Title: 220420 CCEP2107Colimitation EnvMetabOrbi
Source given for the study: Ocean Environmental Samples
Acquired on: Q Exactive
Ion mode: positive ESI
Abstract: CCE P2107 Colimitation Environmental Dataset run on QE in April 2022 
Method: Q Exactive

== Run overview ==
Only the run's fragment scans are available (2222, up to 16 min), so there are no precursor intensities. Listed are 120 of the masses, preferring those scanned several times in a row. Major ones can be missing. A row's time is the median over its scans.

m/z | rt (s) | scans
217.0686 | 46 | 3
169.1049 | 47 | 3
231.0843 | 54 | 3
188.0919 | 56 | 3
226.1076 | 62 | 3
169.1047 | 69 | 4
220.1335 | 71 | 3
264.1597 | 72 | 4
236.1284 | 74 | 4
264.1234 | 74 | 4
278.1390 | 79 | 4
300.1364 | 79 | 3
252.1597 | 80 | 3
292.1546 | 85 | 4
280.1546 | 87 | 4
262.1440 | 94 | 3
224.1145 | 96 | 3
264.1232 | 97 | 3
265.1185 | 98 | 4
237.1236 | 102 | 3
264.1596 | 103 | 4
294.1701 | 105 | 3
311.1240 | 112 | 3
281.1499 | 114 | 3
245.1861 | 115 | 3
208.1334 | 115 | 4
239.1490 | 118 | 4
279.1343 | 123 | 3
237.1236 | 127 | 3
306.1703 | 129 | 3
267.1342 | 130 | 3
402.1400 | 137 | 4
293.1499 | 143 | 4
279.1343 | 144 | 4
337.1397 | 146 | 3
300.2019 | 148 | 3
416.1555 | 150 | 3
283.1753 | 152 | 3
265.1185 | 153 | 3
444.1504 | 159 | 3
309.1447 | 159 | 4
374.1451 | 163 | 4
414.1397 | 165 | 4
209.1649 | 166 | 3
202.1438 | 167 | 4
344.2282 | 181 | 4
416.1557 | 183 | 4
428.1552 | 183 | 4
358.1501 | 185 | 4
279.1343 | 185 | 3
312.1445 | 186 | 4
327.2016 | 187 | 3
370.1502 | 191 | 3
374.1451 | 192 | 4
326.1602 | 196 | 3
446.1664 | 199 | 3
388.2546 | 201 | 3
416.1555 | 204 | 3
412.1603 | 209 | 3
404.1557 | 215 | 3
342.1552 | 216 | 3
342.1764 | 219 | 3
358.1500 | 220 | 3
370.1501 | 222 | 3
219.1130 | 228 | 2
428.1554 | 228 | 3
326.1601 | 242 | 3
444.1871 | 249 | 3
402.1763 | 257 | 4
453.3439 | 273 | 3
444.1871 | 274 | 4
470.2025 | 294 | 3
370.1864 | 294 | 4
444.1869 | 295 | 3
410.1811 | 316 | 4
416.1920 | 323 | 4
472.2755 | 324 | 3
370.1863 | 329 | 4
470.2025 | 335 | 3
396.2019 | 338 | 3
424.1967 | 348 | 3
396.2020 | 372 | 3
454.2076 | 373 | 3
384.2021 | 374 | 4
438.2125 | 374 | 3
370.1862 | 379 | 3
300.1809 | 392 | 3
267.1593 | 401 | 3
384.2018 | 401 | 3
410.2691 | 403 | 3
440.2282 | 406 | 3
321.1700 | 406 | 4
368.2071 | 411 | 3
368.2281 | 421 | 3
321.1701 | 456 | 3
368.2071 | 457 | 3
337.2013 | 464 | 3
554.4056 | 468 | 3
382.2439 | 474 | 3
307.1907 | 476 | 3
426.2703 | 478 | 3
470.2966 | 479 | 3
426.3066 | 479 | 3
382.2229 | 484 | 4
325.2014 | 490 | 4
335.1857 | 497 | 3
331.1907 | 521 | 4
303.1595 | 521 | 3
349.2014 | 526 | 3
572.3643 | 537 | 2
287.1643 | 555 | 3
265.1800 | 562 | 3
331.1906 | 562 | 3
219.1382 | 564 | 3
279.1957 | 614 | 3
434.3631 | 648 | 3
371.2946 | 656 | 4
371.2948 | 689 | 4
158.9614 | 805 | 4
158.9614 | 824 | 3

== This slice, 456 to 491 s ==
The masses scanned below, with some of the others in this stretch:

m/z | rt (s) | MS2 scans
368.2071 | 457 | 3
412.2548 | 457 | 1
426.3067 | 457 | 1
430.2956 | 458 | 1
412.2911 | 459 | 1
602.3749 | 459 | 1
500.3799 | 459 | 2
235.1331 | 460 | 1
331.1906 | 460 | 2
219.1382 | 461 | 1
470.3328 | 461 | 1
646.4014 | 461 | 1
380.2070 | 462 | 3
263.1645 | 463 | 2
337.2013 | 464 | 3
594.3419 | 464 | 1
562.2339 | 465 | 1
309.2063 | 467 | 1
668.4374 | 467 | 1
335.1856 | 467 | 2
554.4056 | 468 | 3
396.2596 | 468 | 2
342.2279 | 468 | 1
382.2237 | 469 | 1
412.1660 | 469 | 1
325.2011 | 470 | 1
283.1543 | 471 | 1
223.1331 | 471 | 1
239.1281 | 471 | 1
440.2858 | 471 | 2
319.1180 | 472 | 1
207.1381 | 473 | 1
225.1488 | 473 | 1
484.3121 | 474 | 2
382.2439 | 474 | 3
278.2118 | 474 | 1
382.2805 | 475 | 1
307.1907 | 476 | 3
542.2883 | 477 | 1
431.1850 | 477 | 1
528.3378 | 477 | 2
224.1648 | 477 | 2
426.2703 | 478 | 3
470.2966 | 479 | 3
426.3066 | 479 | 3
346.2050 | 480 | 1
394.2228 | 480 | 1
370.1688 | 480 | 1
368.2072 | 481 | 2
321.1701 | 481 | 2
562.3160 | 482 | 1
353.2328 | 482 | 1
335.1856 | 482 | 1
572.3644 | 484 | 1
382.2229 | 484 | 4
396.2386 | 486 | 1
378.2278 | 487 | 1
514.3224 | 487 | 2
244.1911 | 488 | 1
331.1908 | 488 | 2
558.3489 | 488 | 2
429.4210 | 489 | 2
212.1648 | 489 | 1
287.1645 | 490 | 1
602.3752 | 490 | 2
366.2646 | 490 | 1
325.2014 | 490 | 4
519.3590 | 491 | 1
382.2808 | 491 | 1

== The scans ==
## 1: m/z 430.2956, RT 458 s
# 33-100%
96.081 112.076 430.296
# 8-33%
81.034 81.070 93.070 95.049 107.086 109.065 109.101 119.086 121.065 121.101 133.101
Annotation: Ion formula C26H40NO4+; adduct and structure open.
Assigned peaks: 430.296 = precursor; 133.101 = C10H13+; 121.101 = C9H13+; 121.065 = C8H9O+; 119.086 = C9H11+; 112.076 = C6H10NO+; 109.101 = C8H13+; 109.065 = C7H9O+; 107.086 = C8H11+; 96.081 = C6H10N+; 95.049 = C6H7O+; 93.070 = C7H9+; 81.070 = C6H9+; 81.034 = C5H5O+

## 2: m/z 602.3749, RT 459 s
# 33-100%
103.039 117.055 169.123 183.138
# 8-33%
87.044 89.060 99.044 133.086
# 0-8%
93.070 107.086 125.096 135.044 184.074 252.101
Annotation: Likely formula C27H52O13 ([M+NH4]+, ion C27H56NO13+).
Assigned peaks: 183.138 = C11H19O2+; 169.123 = C10H17O2+; 135.044 = C8H7O2+; 133.086 = C6H13O3+; 125.096 = C8H13O+; 117.055 = C5H9O3+; 107.086 = C8H11+; 103.039 = C4H7O3+; 99.044 = C5H7O2+; 93.070 = C7H9+; 89.060 = C4H9O2+; 87.044 = C4H7O2+

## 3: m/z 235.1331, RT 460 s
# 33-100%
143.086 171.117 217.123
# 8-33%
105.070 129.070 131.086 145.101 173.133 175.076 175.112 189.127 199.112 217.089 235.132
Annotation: Ion formula C14H19O3+; adduct and structure open.
Assigned peaks: 235.132 = precursor; 217.123 = C14H17O2+ loss of H2O; 199.112 = C14H15O+ loss of 2 H2O; 189.127 = C13H17O+ loss of CH2O2; 175.112 = C12H15O+ loss of C2H4O2; 175.076 = C11H11O2+ loss of C3H8O; 173.133 = C13H17+ loss of CH2O3; 171.117 = C13H15+ loss of CH2O2 + H2O; 145.101 = C11H13+ loss of C3H6O3; 143.086 = C11H11+ loss of C3H8O3; 131.086 = C10H11+; 129.070 = C10H9+; 105.070 = C8H9+

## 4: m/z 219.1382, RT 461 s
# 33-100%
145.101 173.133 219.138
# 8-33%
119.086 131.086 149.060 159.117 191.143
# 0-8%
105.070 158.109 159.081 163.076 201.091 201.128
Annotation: Ion formula C14H19O2+; adduct and structure open.
Assigned peaks: 219.138 = precursor; 201.128 = C14H17O+ loss of H2O; 191.143 = C13H19O+ loss of CO; 173.133 = C13H17+ loss of CH2O2; 163.076 = C10H11O2+ loss of C4H8; 159.117 = C12H15+ loss of C2H4O2; 159.081 = C11H11O+ loss of C3H8O; 149.060 = C9H9O2+ loss of C5H10; 145.101 = C11H13+ loss of C3H6O2; 131.086 = C10H11+ loss of C4H8O2; 119.086 = C9H11+; 105.070 = C8H9+

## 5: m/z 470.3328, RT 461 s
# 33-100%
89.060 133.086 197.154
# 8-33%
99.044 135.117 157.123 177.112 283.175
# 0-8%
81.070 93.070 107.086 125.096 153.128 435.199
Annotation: Best ion formula, uncertain: C22H48NO9+. The call may need more than this one scan.
Assigned peaks: 283.175 = C12H27O7+; 197.154 = C12H21O2+; 177.112 = C8H17O4+; 157.123 = C9H17O2+; 153.128 = C10H17O+; 135.117 = C10H15+; 133.086 = C6H13O3+; 125.096 = C8H13O+; 107.086 = C8H11+; 99.044 = C5H7O2+; 93.070 = C7H9+; 89.060 = C4H9O2+; 81.070 = C6H9+

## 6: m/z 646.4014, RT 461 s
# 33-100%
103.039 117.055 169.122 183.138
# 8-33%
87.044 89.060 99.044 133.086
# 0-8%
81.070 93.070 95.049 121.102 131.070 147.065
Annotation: Likely formula C29H56O14 ([M+NH4]+, ion C29H60NO14+).
Assigned peaks: 183.138 = C11H19O2+; 169.122 = C10H17O2+; 147.065 = C6H11O4+; 133.086 = C6H13O3+; 131.070 = C6H11O3+; 121.102 = C9H13+; 117.055 = C5H9O3+; 103.039 = C4H7O3+; 99.044 = C5H7O2+; 93.070 = C7H9+; 89.060 = C4H9O2+; 87.044 = C4H7O2+

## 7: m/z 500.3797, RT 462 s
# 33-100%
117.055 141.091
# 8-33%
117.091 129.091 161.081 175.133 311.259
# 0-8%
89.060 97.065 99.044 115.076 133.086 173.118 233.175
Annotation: [M+NH4]+ of C24H50O9; probably PPG (8), CC(O)COC(C)COC(C)COC(C)COC(C)COC(C)COC(C)COC(C)CO or a near isomer.
Candidates for C24H50O9 [M+NH4]+, with the chance of each: PPG (8), CC(O)COC(C)COC(C)COC(C)COC(C)COC(C)COC(C)COC(C)CO: 29%; none of these: 71%
Assigned peaks: 233.175 = C12H25O4+; 175.133 = C9H19O3+; 173.118 = C9H17O3+; 161.081 = C7H13O4+; 141.091 = C8H13O2+; 133.086 = C6H13O3+; 129.091 = C7H13O2+; 117.091 = C6H13O2+; 117.055 = C5H9O3+; 115.076 = C6H11O2+; 89.060 = C4H9O2+

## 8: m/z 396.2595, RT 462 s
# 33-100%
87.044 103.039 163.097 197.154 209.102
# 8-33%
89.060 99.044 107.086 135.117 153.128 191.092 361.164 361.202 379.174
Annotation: Likely formula C18H34O8 ([M+NH4]+, ion C18H38NO8+).
Assigned peaks: 209.102 = C8H17O6+; 197.154 = C12H21O2+; 191.092 = C8H15O5+; 163.097 = C7H15O4+; 153.128 = C10H17O+; 135.117 = C10H15+; 107.086 = C8H11+; 103.039 = C4H7O3+; 99.044 = C5H7O2+; 89.060 = C4H9O2+; 87.044 = C4H7O2+

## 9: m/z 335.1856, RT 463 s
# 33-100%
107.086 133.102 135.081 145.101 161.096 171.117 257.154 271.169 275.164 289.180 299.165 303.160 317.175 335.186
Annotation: Ion formula C19H27O5+; adduct and structure open.
Assigned peaks: 335.186 = precursor; 317.175 = C19H25O4+ loss of H2O; 303.160 = C18H23O4+ loss of CH4O; 299.165 = C19H23O3+ loss of 2 H2O; 289.180 = C18H25O3+ loss of CH2O2; 275.164 = C17H23O3+ loss of C2H4O2; 271.169 = C18H23O2+ loss of CH2O2 + H2O; 257.154 = C17H21O2+ loss of C2H6O3; 171.117 = C13H15+; 161.096 = C11H13O+; 145.101 = C11H13+; 135.081 = C9H11O+; 133.102 = C10H13+; 107.086 = C8H11+

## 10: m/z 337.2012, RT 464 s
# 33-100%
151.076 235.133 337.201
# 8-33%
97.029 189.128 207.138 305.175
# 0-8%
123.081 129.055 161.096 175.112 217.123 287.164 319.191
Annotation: Likely formula C19H28O5 ([M+H]+, ion C19H29O5+).
Assigned peaks: 337.201 = precursor; 319.191 = C19H27O4+ loss of H2O; 305.175 = C18H25O4+ loss of CH4O; 287.164 = C18H23O3+; 235.133 = C14H19O3+; 217.123 = C14H17O2+; 207.138 = C13H19O2+; 189.128 = C13H17O+; 175.112 = C12H15O+; 161.096 = C11H13O+; 151.076 = C9H11O2+; 129.055 = C6H9O3+; 123.081 = C8H11O+; 97.029 = C5H5O2+

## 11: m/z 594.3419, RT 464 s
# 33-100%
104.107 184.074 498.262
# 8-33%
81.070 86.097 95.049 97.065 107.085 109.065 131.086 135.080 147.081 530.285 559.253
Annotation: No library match. Candidate ion formulas, none certain: C35H48NO7+ 0.16. Low-mass fragments fit 135.080 C9H11O+, 131.086 C10H11+, 109.065 C7H9O+, 107.085 C8H11+, 104.107 C5H14NO+, 97.065 C6H9O+, 95.049 C6H7O+, 86.097 C5H12N+, 81.070 C6H9+. Commonly read as 104.107 (choline), though other structures fit.

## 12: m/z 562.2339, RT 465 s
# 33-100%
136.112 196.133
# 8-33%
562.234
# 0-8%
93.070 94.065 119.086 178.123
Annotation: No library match. Candidate ion formulas, none certain: C21H40NO16+ 0.61; C34H32N3O5+ 0.21. Assuming C21H40NO16+: assigned ions: 196.133 C11H18NO2+, 178.123 C11H16NO+, 119.086 C9H11+, 93.070 C7H9+.

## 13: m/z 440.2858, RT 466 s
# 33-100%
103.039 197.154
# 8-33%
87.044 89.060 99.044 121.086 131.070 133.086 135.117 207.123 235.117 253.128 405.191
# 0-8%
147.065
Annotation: Likely formula C20H38O9 ([M+NH4]+, ion C20H42NO9+).
Assigned peaks: 253.128 = C10H21O7+; 235.117 = C10H19O6+; 207.123 = C9H19O5+; 197.154 = C12H21O2+; 147.065 = C6H11O4+; 135.117 = C10H15+; 133.086 = C6H13O3+; 131.070 = C6H11O3+; 121.086 = C5H13O3+; 103.039 = C4H7O3+; 99.044 = C5H7O2+; 89.060 = C4H9O2+; 87.044 = C4H7O2+

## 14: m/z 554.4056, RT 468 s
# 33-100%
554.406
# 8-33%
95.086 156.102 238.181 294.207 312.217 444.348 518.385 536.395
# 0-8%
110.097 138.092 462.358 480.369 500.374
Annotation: Likely formula C31H55NO7 ([M+H]+, ion C31H56NO7+).
Assigned peaks: 554.406 = precursor; 536.395 = C31H54NO6+ loss of H2O; 518.385 = C31H52NO5+ loss of 2 H2O; 500.374 = C31H50NO4+ loss of 3 H2O; 480.369 = C28H50NO5+ loss of C3H6O2; 462.358 = C28H48NO4+ loss of C3H8O3; 444.348 = C28H46NO3+; 312.217 = C17H30NO4+; 294.207 = C17H28NO3+; 238.181 = C14H24NO2+; 156.102 = C8H14NO2+; 138.092 = C8H12NO+; 110.097 = C7H12N+; 95.086 = C7H11+

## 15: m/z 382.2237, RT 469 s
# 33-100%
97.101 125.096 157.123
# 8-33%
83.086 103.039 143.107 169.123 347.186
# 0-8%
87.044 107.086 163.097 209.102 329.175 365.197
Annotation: Likely formula C20H28O6 ([M+NH4]+, ion C20H32NO6+).
Assigned peaks: 365.197 = C20H29O6+ loss of NH3; 347.186 = C20H27O5+ loss of H2O + NH3; 209.102 = C8H17O6+; 169.123 = C10H17O2+; 163.097 = C7H15O4+; 157.123 = C9H17O2+; 143.107 = C8H15O2+; 125.096 = C8H13O+; 107.086 = C8H11+; 103.039 = C4H7O3+; 97.101 = C7H13+; 87.044 = C4H7O2+; 83.086 = C6H11+

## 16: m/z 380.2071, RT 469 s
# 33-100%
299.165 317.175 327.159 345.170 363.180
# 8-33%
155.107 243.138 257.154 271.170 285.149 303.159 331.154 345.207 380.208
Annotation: Likely formula C20H26O6 ([M+NH4]+, ion C20H30NO6+).
Assigned peaks: 380.208 = precursor; 363.180 = C20H27O6+ loss of NH3; 345.170 = C20H25O5+ loss of H2O + NH3; 331.154 = C19H23O5+; 327.159 = C20H23O4+ loss of 2 H2O + NH3; 317.175 = C19H25O4+ loss of CH5NO2; 303.159 = C18H23O4+ loss of C2H7NO2; 299.165 = C19H23O3+; 285.149 = C18H21O3+; 271.170 = C18H23O2+; 257.154 = C17H21O2+; 243.138 = C16H19O2+; 155.107 = C9H15O2+

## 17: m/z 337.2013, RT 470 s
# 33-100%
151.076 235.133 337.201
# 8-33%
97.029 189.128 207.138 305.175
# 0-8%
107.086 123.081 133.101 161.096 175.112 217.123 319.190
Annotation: Likely formula C19H28O5 ([M+H]+, ion C19H29O5+).
Assigned peaks: 337.201 = precursor; 319.190 = C19H27O4+ loss of H2O; 305.175 = C18H25O4+ loss of CH4O; 235.133 = C14H19O3+; 217.123 = C14H17O2+; 207.138 = C13H19O2+; 189.128 = C13H17O+; 175.112 = C12H15O+; 161.096 = C11H13O+; 151.076 = C9H11O2+; 133.101 = C10H13+; 123.081 = C8H11O+; 107.086 = C8H11+; 97.029 = C5H5O2+

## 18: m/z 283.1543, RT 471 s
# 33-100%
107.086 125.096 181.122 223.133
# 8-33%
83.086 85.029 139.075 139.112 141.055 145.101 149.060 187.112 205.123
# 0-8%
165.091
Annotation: Likely formula C15H22O5 ([M+H]+, ion C15H23O5+).
Assigned peaks: 223.133 = C13H19O3+ loss of C2H4O2; 205.123 = C13H17O2+ loss of C2H6O3; 187.112 = C13H15O+; 181.122 = C11H17O2+; 165.091 = C10H13O2+; 149.060 = C9H9O2+; 145.101 = C11H13+; 141.055 = C7H9O3+; 139.112 = C9H15O+; 139.075 = C8H11O2+; 125.096 = C8H13O+; 107.086 = C8H11+; 85.029 = C4H5O2+; 83.086 = C6H11+

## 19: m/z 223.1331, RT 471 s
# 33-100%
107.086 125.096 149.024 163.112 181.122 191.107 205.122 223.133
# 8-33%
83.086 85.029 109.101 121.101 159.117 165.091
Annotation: Ion formula C13H19O3+; adduct and structure open.
Assigned peaks: 223.133 = precursor; 205.122 = C13H17O2+ loss of H2O; 191.107 = C12H15O2+ loss of CH4O; 181.122 = C11H17O2+ loss of C2H2O; 165.091 = C10H13O2+ loss of C3H6O; 163.112 = C11H15O+ loss of C2H4O2; 159.117 = C12H15+ loss of CH2O2 + H2O; 125.096 = C8H13O+ loss of C5H6O2; 121.101 = C9H13+; 109.101 = C8H13+; 107.086 = C8H11+; 85.029 = C4H5O2+; 83.086 = C6H11+

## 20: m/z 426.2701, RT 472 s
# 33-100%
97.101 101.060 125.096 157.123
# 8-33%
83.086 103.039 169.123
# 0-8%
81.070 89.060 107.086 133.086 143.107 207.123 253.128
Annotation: Likely formula C19H36O9 ([M+NH4]+, ion C19H40NO9+).
Assigned peaks: 253.128 = C10H21O7+; 169.123 = C10H17O2+; 157.123 = C9H17O2+; 133.086 = C6H13O3+; 125.096 = C8H13O+; 107.086 = C8H11+; 103.039 = C4H7O3+; 101.060 = C5H9O2+; 97.101 = C7H13+; 89.060 = C4H9O2+; 83.086 = C6H11+

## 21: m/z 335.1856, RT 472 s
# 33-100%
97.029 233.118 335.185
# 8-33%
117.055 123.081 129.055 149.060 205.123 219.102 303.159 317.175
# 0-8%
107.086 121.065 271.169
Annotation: Ion formula C19H27O5+; adduct and structure open.
Assigned peaks: 335.185 = precursor; 317.175 = C19H25O4+ loss of H2O; 303.159 = C18H23O4+ loss of CH4O; 271.169 = C18H23O2+ loss of CH2O2 + H2O; 233.118 = C14H17O3+; 219.102 = C13H15O3+; 205.123 = C13H17O2+; 149.060 = C9H9O2+; 129.055 = C6H9O3+; 123.081 = C8H11O+; 121.065 = C8H9O+; 117.055 = C5H9O3+; 107.086 = C8H11+; 97.029 = C5H5O2+

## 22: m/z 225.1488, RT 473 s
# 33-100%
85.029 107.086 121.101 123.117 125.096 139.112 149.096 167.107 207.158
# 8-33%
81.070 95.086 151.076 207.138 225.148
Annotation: Ion formula C13H21O3+; adduct and structure open.
Assigned peaks: 225.148 = precursor; 207.138 = C13H19O2+ loss of H2O; 167.107 = C10H15O2+ loss of C3H6O; 151.076 = C9H11O2+ loss of C4H10O; 149.096 = C10H13O+ loss of C3H8O2; 139.112 = C9H15O+ loss of C4H6O2; 125.096 = C8H13O+; 123.117 = C9H15+; 121.101 = C9H13+; 107.086 = C8H11+; 95.086 = C7H11+; 85.029 = C4H5O2+; 81.070 = C6H9+

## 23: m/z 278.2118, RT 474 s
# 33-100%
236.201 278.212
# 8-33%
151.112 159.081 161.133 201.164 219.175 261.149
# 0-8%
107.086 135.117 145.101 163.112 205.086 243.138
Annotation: Likely formula C17H27NO2 ([M+H]+, ion C17H28NO2+).
Assigned peaks: 278.212 = precursor; 236.201 = C15H26NO+ loss of C2H2O; 219.175 = C15H23O+ loss of C2H5NO; 201.164 = C15H21+ loss of C2H7NO2; 163.112 = C11H15O+; 161.133 = C12H17+; 151.112 = C10H15O+; 145.101 = C11H13+; 135.117 = C10H15+; 107.086 = C8H11+

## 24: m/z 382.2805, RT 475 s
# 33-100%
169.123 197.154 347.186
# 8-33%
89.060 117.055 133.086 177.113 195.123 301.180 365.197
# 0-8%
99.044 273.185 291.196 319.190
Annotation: Likely formula C18H36O7 ([M+NH4]+, ion C18H40NO7+).
Assigned peaks: 197.154 = C12H21O2+; 195.123 = C8H19O5+; 177.113 = C8H17O4+; 169.123 = C10H17O2+; 133.086 = C6H13O3+; 117.055 = C5H9O3+; 99.044 = C5H7O2+; 89.060 = C4H9O2+

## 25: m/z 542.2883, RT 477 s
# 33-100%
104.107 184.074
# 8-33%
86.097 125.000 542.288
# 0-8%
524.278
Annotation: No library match. Candidate ion formulas, none certain: C27H45NO8P+ 0.87. Assuming C27H45NO8P+: fragment formulas: 524.278 C27H43NO7P+, 184.074 C5H15NO4P+, 125.000 C2H6O4P+, 104.107 C5H14NO+, 86.097 C5H12N+.

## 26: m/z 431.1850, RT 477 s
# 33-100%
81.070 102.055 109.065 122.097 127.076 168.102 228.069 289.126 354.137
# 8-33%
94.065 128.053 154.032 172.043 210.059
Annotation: Best ion formula, uncertain: C19H31N2O7S+.
Assigned peaks: 354.137 = C17H24NO5S+ loss of C2H7NO2; 289.126 = C17H21O2S+; 228.069 = C10H14NO3S+; 210.059 = C10H12NO2S+; 172.043 = C7H10NO2S+; 168.102 = C9H14NO2+; 154.032 = C7H8NOS+; 128.053 = C6H10NS+; 127.076 = C7H11O2+; 122.097 = C8H12N+; 109.065 = C7H9O+; 102.055 = C4H8NO2+; 94.065 = C6H8N+; 81.070 = C6H9+

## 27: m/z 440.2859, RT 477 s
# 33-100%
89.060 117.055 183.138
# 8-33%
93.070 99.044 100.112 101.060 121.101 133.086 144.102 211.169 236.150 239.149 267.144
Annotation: Ion formula C20H42NO9+; adduct and structure open.
Assigned peaks: 267.144 = C11H23O7+; 239.149 = C10H23O6+; 236.150 = C10H22NO5+; 211.169 = C13H23O2+; 183.138 = C11H19O2+; 133.086 = C6H13O3+; 121.101 = C9H13+; 117.055 = C5H9O3+; 101.060 = C5H9O2+; 99.044 = C5H7O2+; 93.070 = C7H9+; 89.060 = C4H9O2+

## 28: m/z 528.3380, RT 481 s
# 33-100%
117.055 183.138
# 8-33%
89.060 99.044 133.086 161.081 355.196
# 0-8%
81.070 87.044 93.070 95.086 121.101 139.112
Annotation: Likely formula C24H46O11 ([M+NH4]+, ion C24H50NO11+).
Assigned peaks: 355.196 = C15H31O9+; 183.138 = C11H19O2+; 161.081 = C7H13O4+; 139.112 = C9H15O+; 133.086 = C6H13O3+; 121.101 = C9H13+; 117.055 = C5H9O3+; 99.044 = C5H7O2+; 89.060 = C4H9O2+

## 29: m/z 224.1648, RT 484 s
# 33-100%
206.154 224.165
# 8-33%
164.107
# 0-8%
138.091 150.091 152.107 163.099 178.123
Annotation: Likely formula C13H21NO2 ([M+H]+, ion C13H22NO2+).
Assigned peaks: 224.165 = precursor; 206.154 = C13H20NO+ loss of H2O; 178.123 = C11H16NO+ loss of C2H6O; 164.107 = C10H14NO+ loss of C3H8O; 152.107 = C9H14NO+ loss of C4H8O; 138.091 = C8H12NO+ loss of C5H10O

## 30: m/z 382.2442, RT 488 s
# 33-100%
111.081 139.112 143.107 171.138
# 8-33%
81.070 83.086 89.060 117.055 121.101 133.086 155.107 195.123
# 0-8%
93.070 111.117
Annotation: Likely formula C17H32O8 ([M+NH4]+, ion C17H36NO8+).
Assigned peaks: 195.123 = C8H19O5+; 171.138 = C10H19O2+; 155.107 = C9H15O2+; 143.107 = C8H15O2+; 139.112 = C9H15O+; 133.086 = C6H13O3+; 121.101 = C9H13+; 117.055 = C5H9O3+; 111.117 = C8H15+; 111.081 = C7H11O+; 93.070 = C7H9+; 89.060 = C4H9O2+; 83.086 = C6H11+; 81.070 = C6H9+

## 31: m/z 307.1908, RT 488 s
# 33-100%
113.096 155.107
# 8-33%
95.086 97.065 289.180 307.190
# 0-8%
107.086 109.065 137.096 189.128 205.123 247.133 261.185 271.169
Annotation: Ion formula C18H27O4+; adduct and structure open.
Assigned peaks: 307.190 = precursor; 289.180 = C18H25O3+ loss of H2O; 271.169 = C18H23O2+ loss of 2 H2O; 261.185 = C17H25O2+ loss of CH2O2; 247.133 = C15H19O3+ loss of C3H8O; 205.123 = C13H17O2+; 189.128 = C13H17O+; 155.107 = C9H15O2+; 137.096 = C9H13O+; 113.096 = C7H13O+; 109.065 = C7H9O+; 107.086 = C8H11+; 97.065 = C6H9O+; 95.086 = C7H11+

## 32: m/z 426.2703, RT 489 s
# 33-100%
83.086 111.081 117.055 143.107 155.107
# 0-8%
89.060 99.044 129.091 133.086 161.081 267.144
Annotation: Likely formula C19H36O9 ([M+NH4]+, ion C19H40NO9+).
Candidates for C19H36O9 [M+NH4]+, with the chance of each: COC(=O)CCCCCCOCCOCCOCCOCCOCC(=O)OC (in silico): 11%; none of these: 89%
Assigned peaks: 267.144 = C11H23O7+; 155.107 = C9H15O2+; 143.107 = C8H15O2+; 133.086 = C6H13O3+; 117.055 = C5H9O3+; 111.081 = C7H11O+; 89.060 = C4H9O2+; 83.086 = C6H11+

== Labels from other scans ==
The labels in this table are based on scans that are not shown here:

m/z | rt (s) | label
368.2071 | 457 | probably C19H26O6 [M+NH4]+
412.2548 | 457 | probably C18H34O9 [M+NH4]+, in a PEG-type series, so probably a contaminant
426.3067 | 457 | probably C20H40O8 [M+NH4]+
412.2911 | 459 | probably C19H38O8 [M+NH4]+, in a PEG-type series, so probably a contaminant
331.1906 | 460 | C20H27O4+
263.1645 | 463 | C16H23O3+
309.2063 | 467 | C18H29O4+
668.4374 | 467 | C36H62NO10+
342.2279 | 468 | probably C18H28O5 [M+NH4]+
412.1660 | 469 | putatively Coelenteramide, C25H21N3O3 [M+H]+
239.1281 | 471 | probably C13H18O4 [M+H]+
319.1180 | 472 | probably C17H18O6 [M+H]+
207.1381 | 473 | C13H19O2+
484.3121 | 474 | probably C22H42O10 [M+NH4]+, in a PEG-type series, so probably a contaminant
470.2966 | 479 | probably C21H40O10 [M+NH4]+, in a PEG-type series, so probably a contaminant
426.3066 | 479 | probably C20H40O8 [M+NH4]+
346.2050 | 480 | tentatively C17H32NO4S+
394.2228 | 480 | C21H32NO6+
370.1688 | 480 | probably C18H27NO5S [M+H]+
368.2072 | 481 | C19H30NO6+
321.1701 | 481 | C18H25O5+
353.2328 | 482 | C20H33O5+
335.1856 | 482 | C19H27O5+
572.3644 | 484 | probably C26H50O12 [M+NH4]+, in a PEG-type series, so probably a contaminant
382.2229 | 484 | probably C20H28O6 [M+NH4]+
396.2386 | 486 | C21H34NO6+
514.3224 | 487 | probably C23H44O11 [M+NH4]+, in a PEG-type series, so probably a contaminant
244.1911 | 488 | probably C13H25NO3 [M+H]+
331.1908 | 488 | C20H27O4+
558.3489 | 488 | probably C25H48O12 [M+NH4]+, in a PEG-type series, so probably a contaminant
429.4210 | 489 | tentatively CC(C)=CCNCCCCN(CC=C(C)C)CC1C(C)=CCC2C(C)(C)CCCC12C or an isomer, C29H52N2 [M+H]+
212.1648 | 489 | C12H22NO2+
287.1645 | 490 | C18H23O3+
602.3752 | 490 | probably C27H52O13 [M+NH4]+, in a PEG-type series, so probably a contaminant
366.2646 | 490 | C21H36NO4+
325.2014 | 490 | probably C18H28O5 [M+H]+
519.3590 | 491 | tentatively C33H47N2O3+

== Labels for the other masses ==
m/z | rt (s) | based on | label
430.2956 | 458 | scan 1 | C26H40NO4+
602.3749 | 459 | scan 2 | probably C27H52O13 [M+NH4]+, in a PEG-type series, so probably a contaminant
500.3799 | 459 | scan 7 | likely PPG (8) or an isomer, C24H50O9 [M+NH4]+, usually a lab contaminant
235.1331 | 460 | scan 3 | C14H19O3+
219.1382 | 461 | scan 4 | C14H19O2+
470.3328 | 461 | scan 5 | tentatively C22H48NO9+
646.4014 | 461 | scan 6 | probably C29H56O14 [M+NH4]+, in a PEG-type series, so probably a contaminant
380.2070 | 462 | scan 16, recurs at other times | probably C20H26O6 [M+NH4]+ (perhaps background, or a peak's tail)
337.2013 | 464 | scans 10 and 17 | probably C19H28O5 [M+H]+
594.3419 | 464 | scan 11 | not assigned
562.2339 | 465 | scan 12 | not assigned
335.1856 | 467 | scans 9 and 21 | C19H27O5+
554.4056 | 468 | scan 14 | probably C31H55NO7 [M+H]+
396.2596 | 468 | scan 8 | probably C18H34O8 [M+NH4]+, in a PEG-type series, so probably a contaminant
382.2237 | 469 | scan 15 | probably C20H28O6 [M+NH4]+
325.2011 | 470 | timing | probably [M+H]+ of the molecule that gives 342.2279 (C18H28O5)
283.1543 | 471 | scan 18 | probably C15H22O5 [M+H]+
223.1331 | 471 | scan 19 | C13H19O3+
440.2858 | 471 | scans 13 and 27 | probably C20H38O9 [M+NH4]+, in a PEG-type series, so probably a contaminant
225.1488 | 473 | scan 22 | C13H21O3+
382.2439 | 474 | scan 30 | probably C17H32O8 [M+NH4]+, in a PEG-type series, so probably a contaminant
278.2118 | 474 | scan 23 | probably C17H27NO2 [M+H]+
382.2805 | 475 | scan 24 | probably C18H36O7 [M+NH4]+
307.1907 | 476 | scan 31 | C18H27O4+
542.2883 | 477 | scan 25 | not assigned
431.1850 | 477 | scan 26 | tentatively C19H31N2O7S+
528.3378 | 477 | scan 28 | probably C24H46O11 [M+NH4]+, in a PEG-type series, so probably a contaminant
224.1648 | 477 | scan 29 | probably C13H21NO2 [M+H]+
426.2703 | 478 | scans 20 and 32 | probably C19H36O9 [M+NH4]+, in a PEG-type series, so probably a contaminant
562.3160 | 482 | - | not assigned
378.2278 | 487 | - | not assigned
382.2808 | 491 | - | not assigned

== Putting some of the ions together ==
- At 468 s, 2 masses probably come from one molecule, C18H28O5: 342.2279 [M+NH4]+ and 325.2011 [M+H]+.